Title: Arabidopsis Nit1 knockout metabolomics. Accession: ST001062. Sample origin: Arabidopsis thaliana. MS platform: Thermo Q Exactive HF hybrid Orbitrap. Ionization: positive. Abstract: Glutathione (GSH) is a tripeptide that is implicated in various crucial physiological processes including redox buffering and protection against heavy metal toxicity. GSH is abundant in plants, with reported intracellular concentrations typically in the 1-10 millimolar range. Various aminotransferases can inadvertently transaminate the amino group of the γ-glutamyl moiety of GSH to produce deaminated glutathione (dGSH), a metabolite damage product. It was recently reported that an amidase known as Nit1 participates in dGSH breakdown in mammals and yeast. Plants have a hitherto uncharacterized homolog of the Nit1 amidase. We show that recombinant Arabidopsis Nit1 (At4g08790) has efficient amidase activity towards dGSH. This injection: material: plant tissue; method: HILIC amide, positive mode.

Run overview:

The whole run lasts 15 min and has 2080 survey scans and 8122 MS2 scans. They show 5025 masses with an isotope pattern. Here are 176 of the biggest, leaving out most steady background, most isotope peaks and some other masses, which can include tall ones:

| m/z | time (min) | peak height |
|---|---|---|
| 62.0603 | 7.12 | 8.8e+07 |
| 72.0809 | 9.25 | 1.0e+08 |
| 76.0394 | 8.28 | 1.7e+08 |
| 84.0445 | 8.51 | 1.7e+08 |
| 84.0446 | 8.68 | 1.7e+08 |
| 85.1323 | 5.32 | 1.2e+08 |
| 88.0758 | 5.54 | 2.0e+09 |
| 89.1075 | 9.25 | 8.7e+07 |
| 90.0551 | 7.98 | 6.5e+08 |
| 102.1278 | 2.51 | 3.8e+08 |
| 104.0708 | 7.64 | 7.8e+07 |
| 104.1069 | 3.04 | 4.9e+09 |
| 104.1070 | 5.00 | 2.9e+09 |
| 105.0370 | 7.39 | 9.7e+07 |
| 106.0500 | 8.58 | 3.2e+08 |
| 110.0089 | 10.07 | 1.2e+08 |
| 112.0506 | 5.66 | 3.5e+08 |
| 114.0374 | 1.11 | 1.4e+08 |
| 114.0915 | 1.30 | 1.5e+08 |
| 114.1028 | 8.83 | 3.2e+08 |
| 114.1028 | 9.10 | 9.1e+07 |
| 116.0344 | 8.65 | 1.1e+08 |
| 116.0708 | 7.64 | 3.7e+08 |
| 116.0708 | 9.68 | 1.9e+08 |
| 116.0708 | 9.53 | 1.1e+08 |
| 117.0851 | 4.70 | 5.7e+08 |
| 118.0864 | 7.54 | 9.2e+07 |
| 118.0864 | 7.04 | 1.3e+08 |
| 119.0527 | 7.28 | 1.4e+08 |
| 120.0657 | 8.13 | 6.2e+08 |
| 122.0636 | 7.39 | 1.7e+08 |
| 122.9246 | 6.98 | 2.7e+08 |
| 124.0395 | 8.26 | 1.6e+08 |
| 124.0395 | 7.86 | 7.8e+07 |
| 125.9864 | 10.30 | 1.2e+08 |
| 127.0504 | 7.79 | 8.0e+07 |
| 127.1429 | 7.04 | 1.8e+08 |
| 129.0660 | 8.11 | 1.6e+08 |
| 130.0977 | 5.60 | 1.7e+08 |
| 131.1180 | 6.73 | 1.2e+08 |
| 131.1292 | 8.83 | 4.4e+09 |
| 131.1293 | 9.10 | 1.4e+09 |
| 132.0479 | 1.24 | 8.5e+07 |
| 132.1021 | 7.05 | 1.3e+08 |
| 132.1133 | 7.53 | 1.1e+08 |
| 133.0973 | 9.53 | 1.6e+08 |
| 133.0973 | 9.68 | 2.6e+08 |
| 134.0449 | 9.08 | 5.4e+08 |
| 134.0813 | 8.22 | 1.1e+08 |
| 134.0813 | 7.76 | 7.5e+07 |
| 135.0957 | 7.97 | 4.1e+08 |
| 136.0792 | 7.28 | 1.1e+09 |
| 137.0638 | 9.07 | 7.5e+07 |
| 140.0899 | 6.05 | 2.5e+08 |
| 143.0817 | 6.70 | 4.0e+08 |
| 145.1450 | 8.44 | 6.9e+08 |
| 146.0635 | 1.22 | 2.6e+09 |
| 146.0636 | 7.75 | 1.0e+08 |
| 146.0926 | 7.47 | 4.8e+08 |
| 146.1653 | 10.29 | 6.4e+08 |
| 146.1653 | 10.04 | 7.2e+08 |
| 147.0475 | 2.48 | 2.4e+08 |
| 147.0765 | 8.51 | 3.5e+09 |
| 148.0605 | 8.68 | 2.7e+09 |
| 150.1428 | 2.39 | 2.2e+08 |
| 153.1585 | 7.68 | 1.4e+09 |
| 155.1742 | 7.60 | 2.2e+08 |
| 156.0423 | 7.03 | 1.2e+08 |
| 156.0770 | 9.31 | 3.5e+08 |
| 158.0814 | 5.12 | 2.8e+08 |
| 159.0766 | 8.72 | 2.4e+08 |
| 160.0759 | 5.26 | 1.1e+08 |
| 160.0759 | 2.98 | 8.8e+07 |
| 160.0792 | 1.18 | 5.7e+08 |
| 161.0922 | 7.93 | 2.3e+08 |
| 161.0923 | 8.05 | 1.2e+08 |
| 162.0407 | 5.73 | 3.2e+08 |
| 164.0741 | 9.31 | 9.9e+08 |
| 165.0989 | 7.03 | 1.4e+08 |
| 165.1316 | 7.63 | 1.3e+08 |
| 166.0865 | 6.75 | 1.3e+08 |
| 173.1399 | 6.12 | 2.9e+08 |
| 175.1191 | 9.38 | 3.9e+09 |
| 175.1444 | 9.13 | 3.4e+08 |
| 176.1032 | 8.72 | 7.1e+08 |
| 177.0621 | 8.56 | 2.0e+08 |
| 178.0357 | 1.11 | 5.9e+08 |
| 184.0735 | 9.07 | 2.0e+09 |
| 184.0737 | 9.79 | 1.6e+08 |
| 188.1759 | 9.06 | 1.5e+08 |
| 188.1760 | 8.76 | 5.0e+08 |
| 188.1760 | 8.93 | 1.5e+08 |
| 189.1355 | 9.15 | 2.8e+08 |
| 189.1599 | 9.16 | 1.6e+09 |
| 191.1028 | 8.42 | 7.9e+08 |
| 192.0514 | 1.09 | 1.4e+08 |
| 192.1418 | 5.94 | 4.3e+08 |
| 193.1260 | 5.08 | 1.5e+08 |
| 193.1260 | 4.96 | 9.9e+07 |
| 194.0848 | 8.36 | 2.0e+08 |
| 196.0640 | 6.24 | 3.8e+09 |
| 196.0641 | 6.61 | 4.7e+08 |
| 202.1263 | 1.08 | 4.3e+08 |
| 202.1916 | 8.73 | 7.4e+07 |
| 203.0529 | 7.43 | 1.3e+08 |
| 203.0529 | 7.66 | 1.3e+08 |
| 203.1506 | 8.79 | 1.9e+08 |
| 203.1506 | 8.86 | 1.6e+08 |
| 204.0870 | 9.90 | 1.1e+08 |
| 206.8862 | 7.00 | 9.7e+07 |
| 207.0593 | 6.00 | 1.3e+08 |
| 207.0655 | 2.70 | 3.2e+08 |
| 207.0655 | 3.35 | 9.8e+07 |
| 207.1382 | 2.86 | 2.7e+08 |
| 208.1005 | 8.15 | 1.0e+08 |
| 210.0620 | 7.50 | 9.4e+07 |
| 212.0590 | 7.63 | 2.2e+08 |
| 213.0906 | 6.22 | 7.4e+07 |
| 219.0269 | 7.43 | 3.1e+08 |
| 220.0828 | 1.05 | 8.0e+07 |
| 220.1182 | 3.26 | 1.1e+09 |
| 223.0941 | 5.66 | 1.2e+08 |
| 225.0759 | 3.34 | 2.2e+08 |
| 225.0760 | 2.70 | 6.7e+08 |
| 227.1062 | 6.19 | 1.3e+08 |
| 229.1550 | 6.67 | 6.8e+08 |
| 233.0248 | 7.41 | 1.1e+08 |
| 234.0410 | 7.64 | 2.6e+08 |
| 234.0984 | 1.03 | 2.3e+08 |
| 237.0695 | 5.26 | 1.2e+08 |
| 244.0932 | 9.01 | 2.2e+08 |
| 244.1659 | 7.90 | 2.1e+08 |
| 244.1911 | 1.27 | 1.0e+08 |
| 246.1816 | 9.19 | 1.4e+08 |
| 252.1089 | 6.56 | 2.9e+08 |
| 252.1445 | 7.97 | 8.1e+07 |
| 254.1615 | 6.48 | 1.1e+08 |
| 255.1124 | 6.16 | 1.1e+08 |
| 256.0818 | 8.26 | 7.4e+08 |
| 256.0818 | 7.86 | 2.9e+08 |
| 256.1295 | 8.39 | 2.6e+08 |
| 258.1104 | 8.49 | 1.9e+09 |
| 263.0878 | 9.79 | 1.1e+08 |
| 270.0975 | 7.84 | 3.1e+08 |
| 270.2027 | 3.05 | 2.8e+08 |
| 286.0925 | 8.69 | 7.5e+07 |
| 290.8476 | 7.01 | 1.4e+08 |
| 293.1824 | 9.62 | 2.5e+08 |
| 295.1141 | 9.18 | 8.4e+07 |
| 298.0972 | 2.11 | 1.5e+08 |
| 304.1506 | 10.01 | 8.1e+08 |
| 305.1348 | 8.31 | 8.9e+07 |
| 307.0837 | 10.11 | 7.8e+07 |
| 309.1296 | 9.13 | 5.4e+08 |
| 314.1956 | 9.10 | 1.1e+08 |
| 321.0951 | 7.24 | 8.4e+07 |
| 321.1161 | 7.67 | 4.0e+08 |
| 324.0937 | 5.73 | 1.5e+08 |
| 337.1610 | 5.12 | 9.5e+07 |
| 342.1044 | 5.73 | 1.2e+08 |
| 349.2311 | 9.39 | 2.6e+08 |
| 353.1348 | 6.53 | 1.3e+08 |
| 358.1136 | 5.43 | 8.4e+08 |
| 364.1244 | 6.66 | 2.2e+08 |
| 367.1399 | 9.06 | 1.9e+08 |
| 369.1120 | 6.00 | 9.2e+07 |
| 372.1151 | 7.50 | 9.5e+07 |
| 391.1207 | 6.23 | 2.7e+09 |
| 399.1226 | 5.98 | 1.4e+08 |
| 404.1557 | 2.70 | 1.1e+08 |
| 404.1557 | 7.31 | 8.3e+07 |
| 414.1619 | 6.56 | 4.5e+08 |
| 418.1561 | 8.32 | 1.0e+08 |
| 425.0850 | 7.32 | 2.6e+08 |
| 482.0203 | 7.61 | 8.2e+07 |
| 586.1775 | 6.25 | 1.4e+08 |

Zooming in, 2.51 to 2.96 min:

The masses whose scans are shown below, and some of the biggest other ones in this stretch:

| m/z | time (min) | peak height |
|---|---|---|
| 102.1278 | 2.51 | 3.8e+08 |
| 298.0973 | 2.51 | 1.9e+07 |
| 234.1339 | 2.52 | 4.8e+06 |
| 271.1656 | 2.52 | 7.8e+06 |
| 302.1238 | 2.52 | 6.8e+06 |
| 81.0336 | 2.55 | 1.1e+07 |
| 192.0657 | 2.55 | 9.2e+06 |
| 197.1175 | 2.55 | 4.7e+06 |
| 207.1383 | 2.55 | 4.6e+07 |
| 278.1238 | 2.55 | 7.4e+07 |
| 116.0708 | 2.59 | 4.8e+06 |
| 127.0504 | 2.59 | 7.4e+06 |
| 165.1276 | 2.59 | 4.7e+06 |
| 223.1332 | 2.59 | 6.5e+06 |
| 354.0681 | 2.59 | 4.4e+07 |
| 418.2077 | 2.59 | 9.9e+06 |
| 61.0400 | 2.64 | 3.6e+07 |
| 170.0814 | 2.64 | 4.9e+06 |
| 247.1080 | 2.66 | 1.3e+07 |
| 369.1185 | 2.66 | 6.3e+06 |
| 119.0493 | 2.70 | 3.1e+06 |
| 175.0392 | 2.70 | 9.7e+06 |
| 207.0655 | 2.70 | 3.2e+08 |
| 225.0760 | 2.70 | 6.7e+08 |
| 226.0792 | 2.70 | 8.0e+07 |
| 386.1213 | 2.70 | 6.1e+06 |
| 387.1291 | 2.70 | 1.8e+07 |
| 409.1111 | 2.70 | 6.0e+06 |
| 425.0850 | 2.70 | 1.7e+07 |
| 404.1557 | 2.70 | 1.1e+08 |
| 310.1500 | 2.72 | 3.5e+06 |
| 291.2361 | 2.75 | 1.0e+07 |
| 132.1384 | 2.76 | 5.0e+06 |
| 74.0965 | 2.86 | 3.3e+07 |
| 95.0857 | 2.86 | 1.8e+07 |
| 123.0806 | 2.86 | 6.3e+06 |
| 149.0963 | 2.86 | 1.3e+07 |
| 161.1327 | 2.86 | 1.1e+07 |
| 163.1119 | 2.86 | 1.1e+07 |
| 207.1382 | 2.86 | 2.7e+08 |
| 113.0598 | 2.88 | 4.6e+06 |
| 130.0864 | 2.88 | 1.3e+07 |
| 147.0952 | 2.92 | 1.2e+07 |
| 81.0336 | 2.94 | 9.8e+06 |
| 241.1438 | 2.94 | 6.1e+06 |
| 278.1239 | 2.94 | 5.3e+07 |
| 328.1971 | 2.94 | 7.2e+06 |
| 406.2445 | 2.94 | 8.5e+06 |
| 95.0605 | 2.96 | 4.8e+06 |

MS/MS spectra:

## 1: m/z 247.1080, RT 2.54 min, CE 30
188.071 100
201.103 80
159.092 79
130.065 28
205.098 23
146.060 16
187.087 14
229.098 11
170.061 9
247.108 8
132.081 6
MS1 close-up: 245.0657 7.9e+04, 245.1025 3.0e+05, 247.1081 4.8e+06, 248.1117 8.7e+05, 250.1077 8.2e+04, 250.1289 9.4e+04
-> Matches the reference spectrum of N-Acetyltryptophan. Formula C13H14N2O3, ion [M+H]+, structure CC(O)=NC(Cc1c[nH]c2ccccc12)C(=O)O.
Annotated peaks:
  m/z 247.108 C13H15N2O3+ precursor
  m/z 229.098 C13H13N2O2+ (H2O lost)
  m/z 205.098 C11H13N2O2+ (C2H2O lost)
  m/z 201.103 C12H13N2O+ (CH2O2 lost)
  m/z 188.071 C11H10NO2+ from *C(Cc1c[nH]c2ccccc12)C(=O)O
  m/z 187.087 C11H11N2O+ (C2H4O2 lost)
  m/z 170.061 C11H8NO+ (C2H7NO2 lost)
  m/z 159.092 C10H11N2+ tryptophan immonium
  m/z 146.060 C9H8NO+ (C4H7NO2 lost)
  m/z 132.081 C9H10N+ from *Cc1c[nH]c2ccccc12
  m/z 130.065 C9H8N+ indolylmethyl (quinolinium)

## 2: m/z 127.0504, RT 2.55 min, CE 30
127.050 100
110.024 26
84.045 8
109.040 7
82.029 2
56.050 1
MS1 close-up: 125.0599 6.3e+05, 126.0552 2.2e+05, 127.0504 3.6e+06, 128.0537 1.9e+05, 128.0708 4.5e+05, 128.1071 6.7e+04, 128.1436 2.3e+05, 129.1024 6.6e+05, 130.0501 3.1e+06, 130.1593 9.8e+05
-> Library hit: Thymine; C5H6N2O2; [M+H]+; Cc1cnc(O)nc1O.
Annotated peaks:
  m/z 127.050 C5H7N2O2+ precursor
  m/z 110.024 C5H4NO2+ (NH3 lost)
  m/z 109.040 C5H5N2O+ (H2O lost)
  m/z 84.045 C4H6NO+ (HNCO lost)
  m/z 82.029 C4H4NO+ (CH3NO lost)
  m/z 56.050 C3H6N+ (C2HNO2 lost)

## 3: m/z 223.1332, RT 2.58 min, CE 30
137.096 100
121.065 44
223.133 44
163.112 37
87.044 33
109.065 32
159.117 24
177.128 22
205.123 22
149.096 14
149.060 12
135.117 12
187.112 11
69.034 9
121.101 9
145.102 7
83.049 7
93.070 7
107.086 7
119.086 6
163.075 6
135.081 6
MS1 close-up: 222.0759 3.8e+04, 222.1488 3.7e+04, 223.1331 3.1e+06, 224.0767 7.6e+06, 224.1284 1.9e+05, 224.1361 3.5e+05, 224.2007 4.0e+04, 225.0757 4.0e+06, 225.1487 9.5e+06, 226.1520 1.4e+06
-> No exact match. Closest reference: 2-(6-hydroxy-6-methyloctyl)-2H-furan-5-one, CCC(C)(O)CCCCCC1C=CC(=O)O1 ([M+H-H2O]+ 209.1536), shifted by +13.9793 (+O -H2). That gives C13H19O3+. The formula is firmer than the structure.
Annotated peaks:
  m/z 223.133 C13H19O3+ precursor
  m/z 205.123 C13H17O2+ (H2O lost)
  m/z 187.112 C13H15O+ (2 H2O lost)
  m/z 177.128 C12H17O+ (CH2O2 lost)
  m/z 163.112 C11H15O+ (C2H4O2 lost)
  m/z 163.075 C10H11O2+ (C3H8O lost)
  m/z 149.096 C10H13O+ (C3H6O2 lost)
  m/z 149.060 C9H9O2+ (C4H10O lost)
  m/z 145.102 C11H13+ (C2H6O3 lost)
  m/z 137.096 C9H13O+ (C4H6O2 lost)
  m/z 135.117 C10H15+ (C3H4O3 lost)
  m/z 135.081 C9H11O+ (C4H8O2 lost)
  m/z 121.101 C9H13+ (C4H6O3 lost)
  m/z 121.065 C8H9O+ (C5H10O2 lost)
  m/z 119.086 C9H11+ (C4H8O3 lost)
  m/z 109.065 C7H9O+ (C6H10O2 lost)
  m/z 107.086 C8H11+ (C5H8O3 lost)
  m/z 93.070 C7H9+ (C6H10O3 lost)
  m/z 83.049 C5H7O+ (C8H12O2 lost)
  m/z 69.034 C4H5O+ (C9H14O2 lost)

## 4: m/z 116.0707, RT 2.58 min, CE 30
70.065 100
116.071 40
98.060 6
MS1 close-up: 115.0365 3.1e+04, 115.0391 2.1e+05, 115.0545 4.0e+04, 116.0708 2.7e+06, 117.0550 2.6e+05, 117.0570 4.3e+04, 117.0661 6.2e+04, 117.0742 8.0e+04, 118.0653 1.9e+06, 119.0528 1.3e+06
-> The ion is C5H10NO2+. (p = 1.00). Class: Carboxylic acids and derivatives. May be an in-source fragment.
Annotated peaks:
  m/z 116.071 C5H10NO2+ precursor
  m/z 98.060 C5H8NO+ (H2O lost)
  m/z 70.065 C4H8N+ (CH2O2 lost)

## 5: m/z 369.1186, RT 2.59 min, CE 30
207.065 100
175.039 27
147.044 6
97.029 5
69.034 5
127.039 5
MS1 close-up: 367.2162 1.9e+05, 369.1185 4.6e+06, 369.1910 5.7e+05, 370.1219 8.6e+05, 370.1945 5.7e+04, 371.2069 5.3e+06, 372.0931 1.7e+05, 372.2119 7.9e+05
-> The ion is C17H21O9+. (p = 1.00).
Annotated peaks:
  m/z 207.065 C11H11O4+ (C6H10O5 lost)
  m/z 175.039 C10H7O3+ (C7H14O6 lost)
  m/z 147.044 C9H7O2+
  m/z 127.039 C6H7O3+
  m/z 97.029 C5H5O2+
  m/z 69.034 C4H5O+

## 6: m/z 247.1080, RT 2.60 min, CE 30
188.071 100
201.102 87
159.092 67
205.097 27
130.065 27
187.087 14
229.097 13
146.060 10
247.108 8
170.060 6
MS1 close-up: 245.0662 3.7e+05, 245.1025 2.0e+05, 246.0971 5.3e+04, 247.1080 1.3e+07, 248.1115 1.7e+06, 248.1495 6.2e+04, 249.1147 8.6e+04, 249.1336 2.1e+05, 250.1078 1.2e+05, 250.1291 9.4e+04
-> C13H14N2O3, seen as [M+H]+. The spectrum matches N-Acetyltryptophan, CC(O)=NC(Cc1c[nH]c2ccccc12)C(=O)O (MSI level 2).
Annotated peaks:
  m/z 247.108 C13H15N2O3+ precursor
  m/z 229.097 C13H13N2O2+ (H2O lost)
  m/z 205.097 C11H13N2O2+ (C2H2O lost)
  m/z 201.102 C12H13N2O+ (CH2O2 lost)
  m/z 188.071 C11H10NO2+ from *C(Cc1c[nH]c2ccccc12)C(=O)O
  m/z 187.087 C11H11N2O+ (C2H4O2 lost)
  m/z 170.060 C11H8NO+ (C2H7NO2 lost)
  m/z 159.092 C10H11N2+ tryptophan immonium
  m/z 146.060 C9H8NO+ (C4H7NO2 lost)
  m/z 130.065 C9H8N+ indolylmethyl (quinolinium)

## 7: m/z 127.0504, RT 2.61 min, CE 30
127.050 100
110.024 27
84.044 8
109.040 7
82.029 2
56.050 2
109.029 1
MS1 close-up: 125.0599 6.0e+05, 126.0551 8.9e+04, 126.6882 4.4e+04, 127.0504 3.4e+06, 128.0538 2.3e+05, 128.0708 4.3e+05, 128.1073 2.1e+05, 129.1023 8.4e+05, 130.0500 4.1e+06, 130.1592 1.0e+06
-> [M+H]+, C5H6N2O2, Cc1cnc(O)nc1O, Thymine [level 2] Stereochemistry is not determined.
Annotated peaks:
  m/z 127.050 C5H7N2O2+ precursor
  m/z 110.024 C5H4NO2+ (NH3 lost)
  m/z 109.040 C5H5N2O+ (H2O lost)
  m/z 84.044 C4H6NO+ (HNCO lost)
  m/z 82.029 C4H4NO+ (CH3NO lost)
  m/z 56.050 C3H6N+ (C2HNO2 lost)

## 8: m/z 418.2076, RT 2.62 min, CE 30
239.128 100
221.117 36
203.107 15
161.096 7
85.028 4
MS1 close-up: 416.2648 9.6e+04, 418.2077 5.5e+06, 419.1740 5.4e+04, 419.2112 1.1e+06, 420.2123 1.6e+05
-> Ion C19H32NO9+, likely [M+NH4]+ of C19H28O9; structure open. (p = 0.99).
Annotated peaks:
  m/z 239.128 C13H19O4+ (C6H13NO5 lost)
  m/z 221.117 C13H17O3+ (C6H15NO6 lost)
  m/z 203.107 C13H15O2+
  m/z 161.096 C11H13O+
  m/z 85.028 C4H5O2+
Candidates for C19H28O9 [M+NH4]+, with the chance of each:
  CC(=O)C=CC12OC1(C)C(=O)C(OC1OC(CO)C(O)C(O)C1O)CC2(C)C, p=0.21
  Hexose +, CC1=CC(=O)CC(C)(C)C1(O)C=CC(=O)COC1OC(CO)C(O)C(O)C1O, p=0.08
  CC(=O)C=CC12OC1(C)C(OC1OC(CO)C(O)C(O)C1O)C(=O)CC2(C)C (in silico), p=0.06
  something else, p=0.65

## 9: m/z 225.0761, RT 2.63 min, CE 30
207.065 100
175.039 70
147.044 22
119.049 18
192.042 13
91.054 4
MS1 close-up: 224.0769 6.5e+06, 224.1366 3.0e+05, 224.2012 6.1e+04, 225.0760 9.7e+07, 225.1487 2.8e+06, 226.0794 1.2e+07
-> [M+H]+ of Sinapic acid (C11H12O5); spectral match. COc1cc(C=CC(=O)O)cc(OC)c1O Isomers are not excluded.
Annotated peaks:
  m/z 207.065 C11H11O4+ (H2O lost)
  m/z 192.042 C10H8O4+•
  m/z 175.039 C10H7O3+
  m/z 147.044 C9H7O2+ coumaroyl acylium
  m/z 119.049 C8H7O+ (C3H6O4 lost)
  m/z 91.054 C7H7+ benzyl/tropylium

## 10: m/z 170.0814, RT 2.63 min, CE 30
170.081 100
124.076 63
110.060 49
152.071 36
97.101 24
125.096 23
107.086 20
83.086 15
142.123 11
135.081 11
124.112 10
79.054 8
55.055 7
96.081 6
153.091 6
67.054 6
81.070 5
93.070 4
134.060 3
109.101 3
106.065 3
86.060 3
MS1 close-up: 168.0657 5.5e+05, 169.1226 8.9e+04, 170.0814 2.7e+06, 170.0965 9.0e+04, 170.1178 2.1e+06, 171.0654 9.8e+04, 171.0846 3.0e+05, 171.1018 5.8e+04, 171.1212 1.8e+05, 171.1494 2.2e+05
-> Ion C8H12NO3+, likely [M+H]+ of C8H11NO3; structure open. (p = 0.84).
Annotated peaks:
  m/z 170.081 C8H12NO3+ precursor
  m/z 152.071 C8H10NO2+ (H2O lost)
  m/z 134.060 C8H8NO+ (2 H2O lost)
  m/z 124.076 C7H10NO+ (CH2O2 lost)
  m/z 110.060 C6H8NO+ (C2H4O2 lost)
  m/z 106.065 C7H8N+ (CH2O2 + H2O lost)
  m/z 96.081 C6H10N+ (C2H2O3 lost)
  m/z 93.070 C7H9+ (CH3NO3 lost)
  m/z 86.060 C4H8NO+ (C4H4O2 lost)
  m/z 83.086 C6H11+ (C2HNO3 lost)
  m/z 81.070 C6H9+ (C2H3NO3 lost)
  m/z 79.054 C6H7+ (C2H5NO3 lost)
  m/z 67.054 C5H7+ (C3H5NO3 lost)
  m/z 55.055 C4H7+ (C4H5NO3 lost)

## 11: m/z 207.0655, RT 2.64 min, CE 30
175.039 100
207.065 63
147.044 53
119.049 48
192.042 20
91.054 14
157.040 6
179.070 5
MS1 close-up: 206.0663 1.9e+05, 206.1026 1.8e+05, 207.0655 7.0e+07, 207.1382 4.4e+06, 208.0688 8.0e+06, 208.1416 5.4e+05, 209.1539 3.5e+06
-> Elutes with scan 9, and the two masses fit one molecule, C11H12O5, as [M+H]+ there and [M+H-H2O]+ here. That would make the ion C11H11O4+.
Annotated peaks:
  m/z 207.065 C11H11O4+ precursor
  m/z 192.042 C10H8O4+•
  m/z 179.070 C10H11O3+ (CO lost)
  m/z 175.039 C10H7O3+ (CH4O lost)
  m/z 147.044 C9H7O2+ (C2H4O2 lost)
  m/z 119.049 C8H7O+ (C3H4O3 lost)
  m/z 91.054 C7H7+ (C4H4O4 lost)

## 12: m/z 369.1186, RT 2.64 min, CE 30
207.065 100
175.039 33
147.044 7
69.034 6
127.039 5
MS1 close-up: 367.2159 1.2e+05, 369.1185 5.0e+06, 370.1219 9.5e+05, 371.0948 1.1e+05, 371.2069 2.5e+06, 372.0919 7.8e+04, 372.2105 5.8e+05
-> The ion is C17H21O9+. (p = 1.00). Class: Cinnamic acids and derivatives.
Annotated peaks:
  m/z 207.065 C11H11O4+ (C6H10O5 lost)
  m/z 175.039 C10H7O3+ (C7H14O6 lost)
  m/z 147.044 C9H7O2+
  m/z 127.039 C6H7O3+
  m/z 69.034 C4H5O+

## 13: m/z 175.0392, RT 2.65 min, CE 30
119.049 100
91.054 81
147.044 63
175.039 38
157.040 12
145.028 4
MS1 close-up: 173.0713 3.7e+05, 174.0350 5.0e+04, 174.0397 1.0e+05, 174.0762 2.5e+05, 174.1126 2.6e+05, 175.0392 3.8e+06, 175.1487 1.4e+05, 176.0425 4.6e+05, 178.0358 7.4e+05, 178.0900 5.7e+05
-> Elutes with scan 9, whose fragments include this mass, so it may be a piece formed before the scan. From this scan alone: The ion is C10H7O3+. May be an in-source fragment. (p = 1.00).
Annotated peaks:
  m/z 175.039 C10H7O3+ precursor
  m/z 147.044 C9H7O2+ (CO lost)
  m/z 145.028 C9H5O2+ (CH2O lost)
  m/z 119.049 C8H7O+ (C2O2 lost)
  m/z 91.054 C7H7+ (C3O3 lost)

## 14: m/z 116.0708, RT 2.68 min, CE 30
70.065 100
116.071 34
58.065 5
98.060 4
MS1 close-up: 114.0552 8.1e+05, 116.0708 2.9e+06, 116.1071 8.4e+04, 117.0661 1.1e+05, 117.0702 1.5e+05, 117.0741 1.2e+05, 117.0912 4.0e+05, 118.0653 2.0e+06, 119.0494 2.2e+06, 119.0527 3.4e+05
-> The ion is C5H10NO2+. May be an in-source fragment. (p = 1.00).
Annotated peaks:
  m/z 116.071 C5H10NO2+ precursor
  m/z 98.060 C5H8NO+ (H2O lost)
  m/z 70.065 C4H8N+ (CH2O2 lost)
  m/z 58.065 C3H8N+ (C2H2O2 lost)

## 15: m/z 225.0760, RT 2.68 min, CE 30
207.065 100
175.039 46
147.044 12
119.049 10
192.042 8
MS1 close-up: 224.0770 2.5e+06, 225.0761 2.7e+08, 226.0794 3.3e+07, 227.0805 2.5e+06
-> Neutral formula C11H12O5 ([M+H]+); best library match Sinapic acid, SMILES COc1cc(C=CC(=O)O)cc(OC)c1O.
Annotated peaks:
  m/z 207.065 C11H11O4+ (H2O lost)
  m/z 175.039 C10H7O3+
  m/z 147.044 C9H7O2+ coumaroyl acylium
  m/z 119.049 C8H7O+ (C3H6O4 lost)

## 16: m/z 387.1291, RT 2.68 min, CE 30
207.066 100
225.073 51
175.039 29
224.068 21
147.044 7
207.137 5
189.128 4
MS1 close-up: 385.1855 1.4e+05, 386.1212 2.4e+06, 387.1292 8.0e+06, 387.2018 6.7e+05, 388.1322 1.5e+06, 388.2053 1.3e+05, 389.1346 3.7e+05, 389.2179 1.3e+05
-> [M+H]+ of C17H22O10; a weak lead is Sinapoylhexoside, COc1cc(C=CC(=O)OC2OC(CO)C(O)C(O)C2O)cc(OC)c1O or something close to it. (p = 0.68).
Annotated peaks:
  m/z 224.068 C11H12O5+•
  m/z 207.137 C13H19O2+ (C4H4O8 lost)
  m/z 207.066 C11H11O4+ (C6H12O6 lost)
  m/z 189.128 C13H17O+ (C4H6O9 lost)
  m/z 175.039 C10H7O3+
  m/z 147.044 C9H7O2+
Candidates for C17H22O10 [M+H]+, with the chance of each:
  Sinapoylhexoside, COc1cc(C=CC(=O)OC2OC(CO)C(O)C(O)C2O)cc(OC)c1O, p=0.25
  Sinapic acid O-glucoside, COc1cc(C=CC(=O)O)cc(OC)c1OC1OC(CO)C(O)C(O)C1O, p=0.05
  something else, p=0.70

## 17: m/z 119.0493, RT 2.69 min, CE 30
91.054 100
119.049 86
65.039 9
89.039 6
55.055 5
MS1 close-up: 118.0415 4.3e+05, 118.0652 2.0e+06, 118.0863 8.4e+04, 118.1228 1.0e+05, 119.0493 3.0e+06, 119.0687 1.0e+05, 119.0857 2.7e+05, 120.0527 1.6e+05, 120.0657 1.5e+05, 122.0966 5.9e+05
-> Comes out with scan 9, whose fragments include this mass, so it may be a piece broken off in the ion source. From this scan alone: Best ion formula, uncertain: C8H7O+. (p = 0.84).
Annotated peaks:
  m/z 119.049 C8H7O+ precursor
  m/z 91.054 C7H7+ (CO lost)
  m/z 89.039 C7H5+ (CH2O lost)
  m/z 65.039 C5H5+ (C3H2O lost)

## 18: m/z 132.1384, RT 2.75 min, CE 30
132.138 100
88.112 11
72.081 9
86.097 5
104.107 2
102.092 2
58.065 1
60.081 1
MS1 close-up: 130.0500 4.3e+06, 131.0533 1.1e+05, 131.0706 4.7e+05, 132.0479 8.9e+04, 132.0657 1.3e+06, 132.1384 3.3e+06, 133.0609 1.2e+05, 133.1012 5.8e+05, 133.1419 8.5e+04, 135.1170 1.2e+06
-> Tentatively diethyl-(2-hydroxyethyl)-methylazanium, CC[N+](C)(CC)CCO (C7H18NO, [M]+). (p = 0.68). Class: Organonitrogen compounds.
Annotated peaks:
  m/z 132.138 C7H18NO+ precursor
  m/z 104.107 C5H14NO+ (C2H4 lost)
  m/z 102.092 C5H12NO+ (C2H6 lost)
  m/z 88.112 C5H14N+ (C2H4O lost)
  m/z 86.097 C5H12N+ (C2H6O lost)
  m/z 72.081 C4H10N+ (C3H8O lost)
  m/z 60.081 C3H10N+ (C4H8O lost)
  m/z 58.065 C3H8N+ (C4H10O lost)
Candidates for C7H18NO [M]+, with the chance of each:
  diethyl-(2-hydroxyethyl)-methylazanium, CC[N+](C)(CC)CCO, p=0.68
  something else, p=0.32

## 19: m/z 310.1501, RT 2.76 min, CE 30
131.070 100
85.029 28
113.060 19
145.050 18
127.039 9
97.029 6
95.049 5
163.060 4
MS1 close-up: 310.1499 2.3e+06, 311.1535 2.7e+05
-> Ion C12H24NO8+, likely [M+NH4]+ of C12H20O8; structure open. (p = 0.99).
Annotated peaks:
  m/z 163.060 C6H11O5+ (C6H13NO3 lost)
  m/z 145.050 C6H9O4+ (C6H15NO4 lost)
  m/z 131.070 C6H11O3+ (C6H13NO5 lost)
  m/z 127.039 C6H7O3+
  m/z 113.060 C6H9O2+ (C6H15NO6 lost)
  m/z 97.029 C5H5O2+
  m/z 95.049 C6H7O+
  m/z 85.029 C4H5O2+

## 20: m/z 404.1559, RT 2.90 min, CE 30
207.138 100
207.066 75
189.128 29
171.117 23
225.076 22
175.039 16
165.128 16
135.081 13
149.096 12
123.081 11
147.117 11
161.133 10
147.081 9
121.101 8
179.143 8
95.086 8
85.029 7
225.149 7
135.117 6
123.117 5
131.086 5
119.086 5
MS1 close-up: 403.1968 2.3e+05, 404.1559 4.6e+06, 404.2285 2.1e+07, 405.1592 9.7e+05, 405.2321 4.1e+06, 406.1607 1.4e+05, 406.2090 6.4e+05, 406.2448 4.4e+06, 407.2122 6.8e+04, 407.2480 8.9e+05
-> This mass peaks at the same time as that of scan 16, and the two masses fit one molecule, C17H22O10, as [M+H]+ there and [M+NH4]+ here. Going by this scan only: [M+NH4]+ of C17H22O10; a weak lead is Sinapic acid O-glucoside, COc1cc(C=CC(=O)O)cc(OC)c1OC1OC(CO)C(O)C(O)C1O or something close to it. (p = 0.52) The spectrum may be mixed.
Annotated peaks:
  m/z 225.149 C13H21O3+ (C4H5NO7 lost)
  m/z 225.076 C11H13O5+ (C6H13NO5 lost)
  m/z 207.138 C13H19O2+ (C4H7NO8 lost)
  m/z 207.066 C11H11O4+ (C6H15NO6 lost)
  m/z 189.128 C13H17O+
  m/z 179.143 C12H19O+
  m/z 175.039 C10H7O3+
  m/z 171.117 C13H15+
  m/z 165.128 C11H17O+
  m/z 161.133 C12H17+
  m/z 149.096 C10H13O+
  m/z 147.117 C11H15+
  m/z 147.081 C10H11O+
  m/z 135.117 C10H15+
  m/z 135.081 C9H11O+
  m/z 131.086 C10H11+
  m/z 123.117 C9H15+
  m/z 123.081 C8H11O+
  m/z 121.101 C9H13+
  m/z 119.086 C9H11+
  m/z 95.086 C7H11+
  m/z 85.029 C4H5O2+
Candidates for C17H22O10 [M+NH4]+, with the chance of each:
  Sinapic acid O-glucoside, COc1cc(C=CC(=O)O)cc(OC)c1OC1OC(CO)C(O)C(O)C1O, p=0.25
  Sinapoylhexoside, COc1cc(C=CC(=O)OC2OC(CO)C(O)C(O)C2O)cc(OC)c1O, p=0.24
  something else, p=0.51

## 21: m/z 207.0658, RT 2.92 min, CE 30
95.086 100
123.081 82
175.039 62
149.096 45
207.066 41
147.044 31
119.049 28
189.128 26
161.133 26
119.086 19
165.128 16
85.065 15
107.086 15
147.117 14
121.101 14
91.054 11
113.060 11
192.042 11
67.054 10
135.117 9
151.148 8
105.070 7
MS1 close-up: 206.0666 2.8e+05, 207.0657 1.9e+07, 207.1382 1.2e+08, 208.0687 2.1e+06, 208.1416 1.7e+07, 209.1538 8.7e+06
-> This mass peaks at the same time as that of scan 9, and together they fit one molecule, C11H12O5, as [M+H]+ there and [M+H-H2O]+ here. The ion is then C11H11O4+.
Annotated peaks:
  m/z 207.066 C11H11O4+ precursor
  m/z 192.042 C10H8O4+•
  m/z 175.039 C10H7O3+ (CH4O lost)
  m/z 147.044 C9H7O2+ (C2H4O2 lost)
  m/z 123.081 C8H11O+ (C3O3 lost)
  m/z 119.086 C9H11+ (C2O4 lost)
  m/z 119.049 C8H7O+ (C3H4O3 lost)
  m/z 107.086 C8H11+ (C3O4 lost)
  m/z 105.070 C8H9+ (C3H2O4 lost)
  m/z 91.054 C7H7+ (C4H4O4 lost)
  m/z 67.054 C5H7+ (C6H4O4 lost)

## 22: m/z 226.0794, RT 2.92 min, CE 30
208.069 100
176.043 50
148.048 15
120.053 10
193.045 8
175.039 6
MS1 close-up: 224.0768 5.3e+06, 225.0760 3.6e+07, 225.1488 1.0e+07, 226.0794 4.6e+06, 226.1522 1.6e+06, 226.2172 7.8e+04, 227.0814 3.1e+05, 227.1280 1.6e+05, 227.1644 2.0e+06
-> The ion is C11H13O5+. The selected precursor is its M+1 isotope peak.

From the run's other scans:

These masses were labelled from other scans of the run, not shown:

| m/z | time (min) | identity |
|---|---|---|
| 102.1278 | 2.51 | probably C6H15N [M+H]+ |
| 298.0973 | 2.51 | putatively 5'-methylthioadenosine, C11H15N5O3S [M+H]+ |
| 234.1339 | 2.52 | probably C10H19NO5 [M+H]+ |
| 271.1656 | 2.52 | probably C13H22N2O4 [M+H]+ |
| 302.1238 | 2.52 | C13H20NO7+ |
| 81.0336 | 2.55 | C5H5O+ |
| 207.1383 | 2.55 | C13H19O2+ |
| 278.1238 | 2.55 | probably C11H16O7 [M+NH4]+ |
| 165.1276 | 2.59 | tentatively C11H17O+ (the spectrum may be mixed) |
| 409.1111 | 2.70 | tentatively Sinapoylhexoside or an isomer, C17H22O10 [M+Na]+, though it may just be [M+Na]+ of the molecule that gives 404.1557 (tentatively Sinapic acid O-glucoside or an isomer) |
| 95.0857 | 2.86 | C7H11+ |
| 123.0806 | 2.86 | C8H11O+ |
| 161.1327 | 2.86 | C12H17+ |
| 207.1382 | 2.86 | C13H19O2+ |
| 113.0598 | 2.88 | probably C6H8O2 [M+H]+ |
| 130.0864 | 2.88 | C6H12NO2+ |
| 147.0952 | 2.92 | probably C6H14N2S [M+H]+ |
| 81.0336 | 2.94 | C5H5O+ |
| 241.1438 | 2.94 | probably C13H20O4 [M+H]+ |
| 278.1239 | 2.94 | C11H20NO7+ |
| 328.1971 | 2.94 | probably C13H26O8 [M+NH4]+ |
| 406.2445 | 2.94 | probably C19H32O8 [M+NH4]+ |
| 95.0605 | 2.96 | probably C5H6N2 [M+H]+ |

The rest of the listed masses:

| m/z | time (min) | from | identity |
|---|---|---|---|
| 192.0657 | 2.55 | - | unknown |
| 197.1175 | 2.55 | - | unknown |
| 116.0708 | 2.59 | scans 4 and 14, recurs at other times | C5H10NO2+ (perhaps background, or a peak's tail) |
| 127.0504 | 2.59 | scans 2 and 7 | putatively Thymine, C5H6N2O2 [M+H]+ |
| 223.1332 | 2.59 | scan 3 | C13H19O3+ |
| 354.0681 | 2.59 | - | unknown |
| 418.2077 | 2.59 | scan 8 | probably C19H28O9 [M+NH4]+ |
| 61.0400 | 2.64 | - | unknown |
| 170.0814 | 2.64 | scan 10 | probably C8H11NO3 [M+H]+ |
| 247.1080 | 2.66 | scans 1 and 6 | putatively N-Acetyltryptophan, C13H14N2O3 [M+H]+ |
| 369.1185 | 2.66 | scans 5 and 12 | C17H21O9+ |
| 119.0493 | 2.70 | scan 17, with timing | C8H7O+, probably an in-source fragment of the molecule that gives 225.0760 (putatively Sinapic acid) |
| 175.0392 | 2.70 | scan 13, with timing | C10H7O3+, probably an in-source fragment of the molecule that gives 225.0760 (putatively Sinapic acid) |
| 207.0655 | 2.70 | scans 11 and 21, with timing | probably [M+H-H2O]+ of the molecule that gives 225.0760 (putatively Sinapic acid) |
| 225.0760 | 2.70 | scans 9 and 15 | putatively Sinapic acid, C11H12O5 [M+H]+ |
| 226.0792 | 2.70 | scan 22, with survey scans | probably an isotope peak of 225.0760 |
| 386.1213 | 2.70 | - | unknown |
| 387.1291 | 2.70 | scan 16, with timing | tentatively Sinapoylhexoside or an isomer, C17H22O10 [M+H]+, though it may just be [M+H]+ of the molecule that gives 404.1557 (tentatively Sinapic acid O-glucoside or an isomer) |
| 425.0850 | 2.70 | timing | probably [M+K]+ of the molecule that gives 404.1557 (tentatively Sinapic acid O-glucoside or an isomer) |
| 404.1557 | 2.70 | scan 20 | tentatively Sinapic acid O-glucoside or an isomer, C17H22O10 [M+NH4]+ (the spectrum may be mixed) |
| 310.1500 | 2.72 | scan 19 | probably C12H20O8 [M+NH4]+ |
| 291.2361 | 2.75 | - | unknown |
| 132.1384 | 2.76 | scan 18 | tentatively diethyl-(2-hydroxyethyl)-methylazanium, C7H18NO [M]+ |
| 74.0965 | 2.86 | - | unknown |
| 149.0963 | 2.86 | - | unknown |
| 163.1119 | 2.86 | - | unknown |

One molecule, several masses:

- At 2.70 min, 4 masses probably come from one molecule, putatively Sinapic acid (C11H12O5): 225.0760 [M+H]+, 207.0655 [M+H-H2O]+, 119.0493 fragment and 175.0392 fragment.
- At 2.70 min, 2 masses probably come from one molecule, tentatively Sinapic acid O-glucoside or an isomer (C17H22O10): 404.1557 [M+NH4]+ and 425.0850 [M+K]+.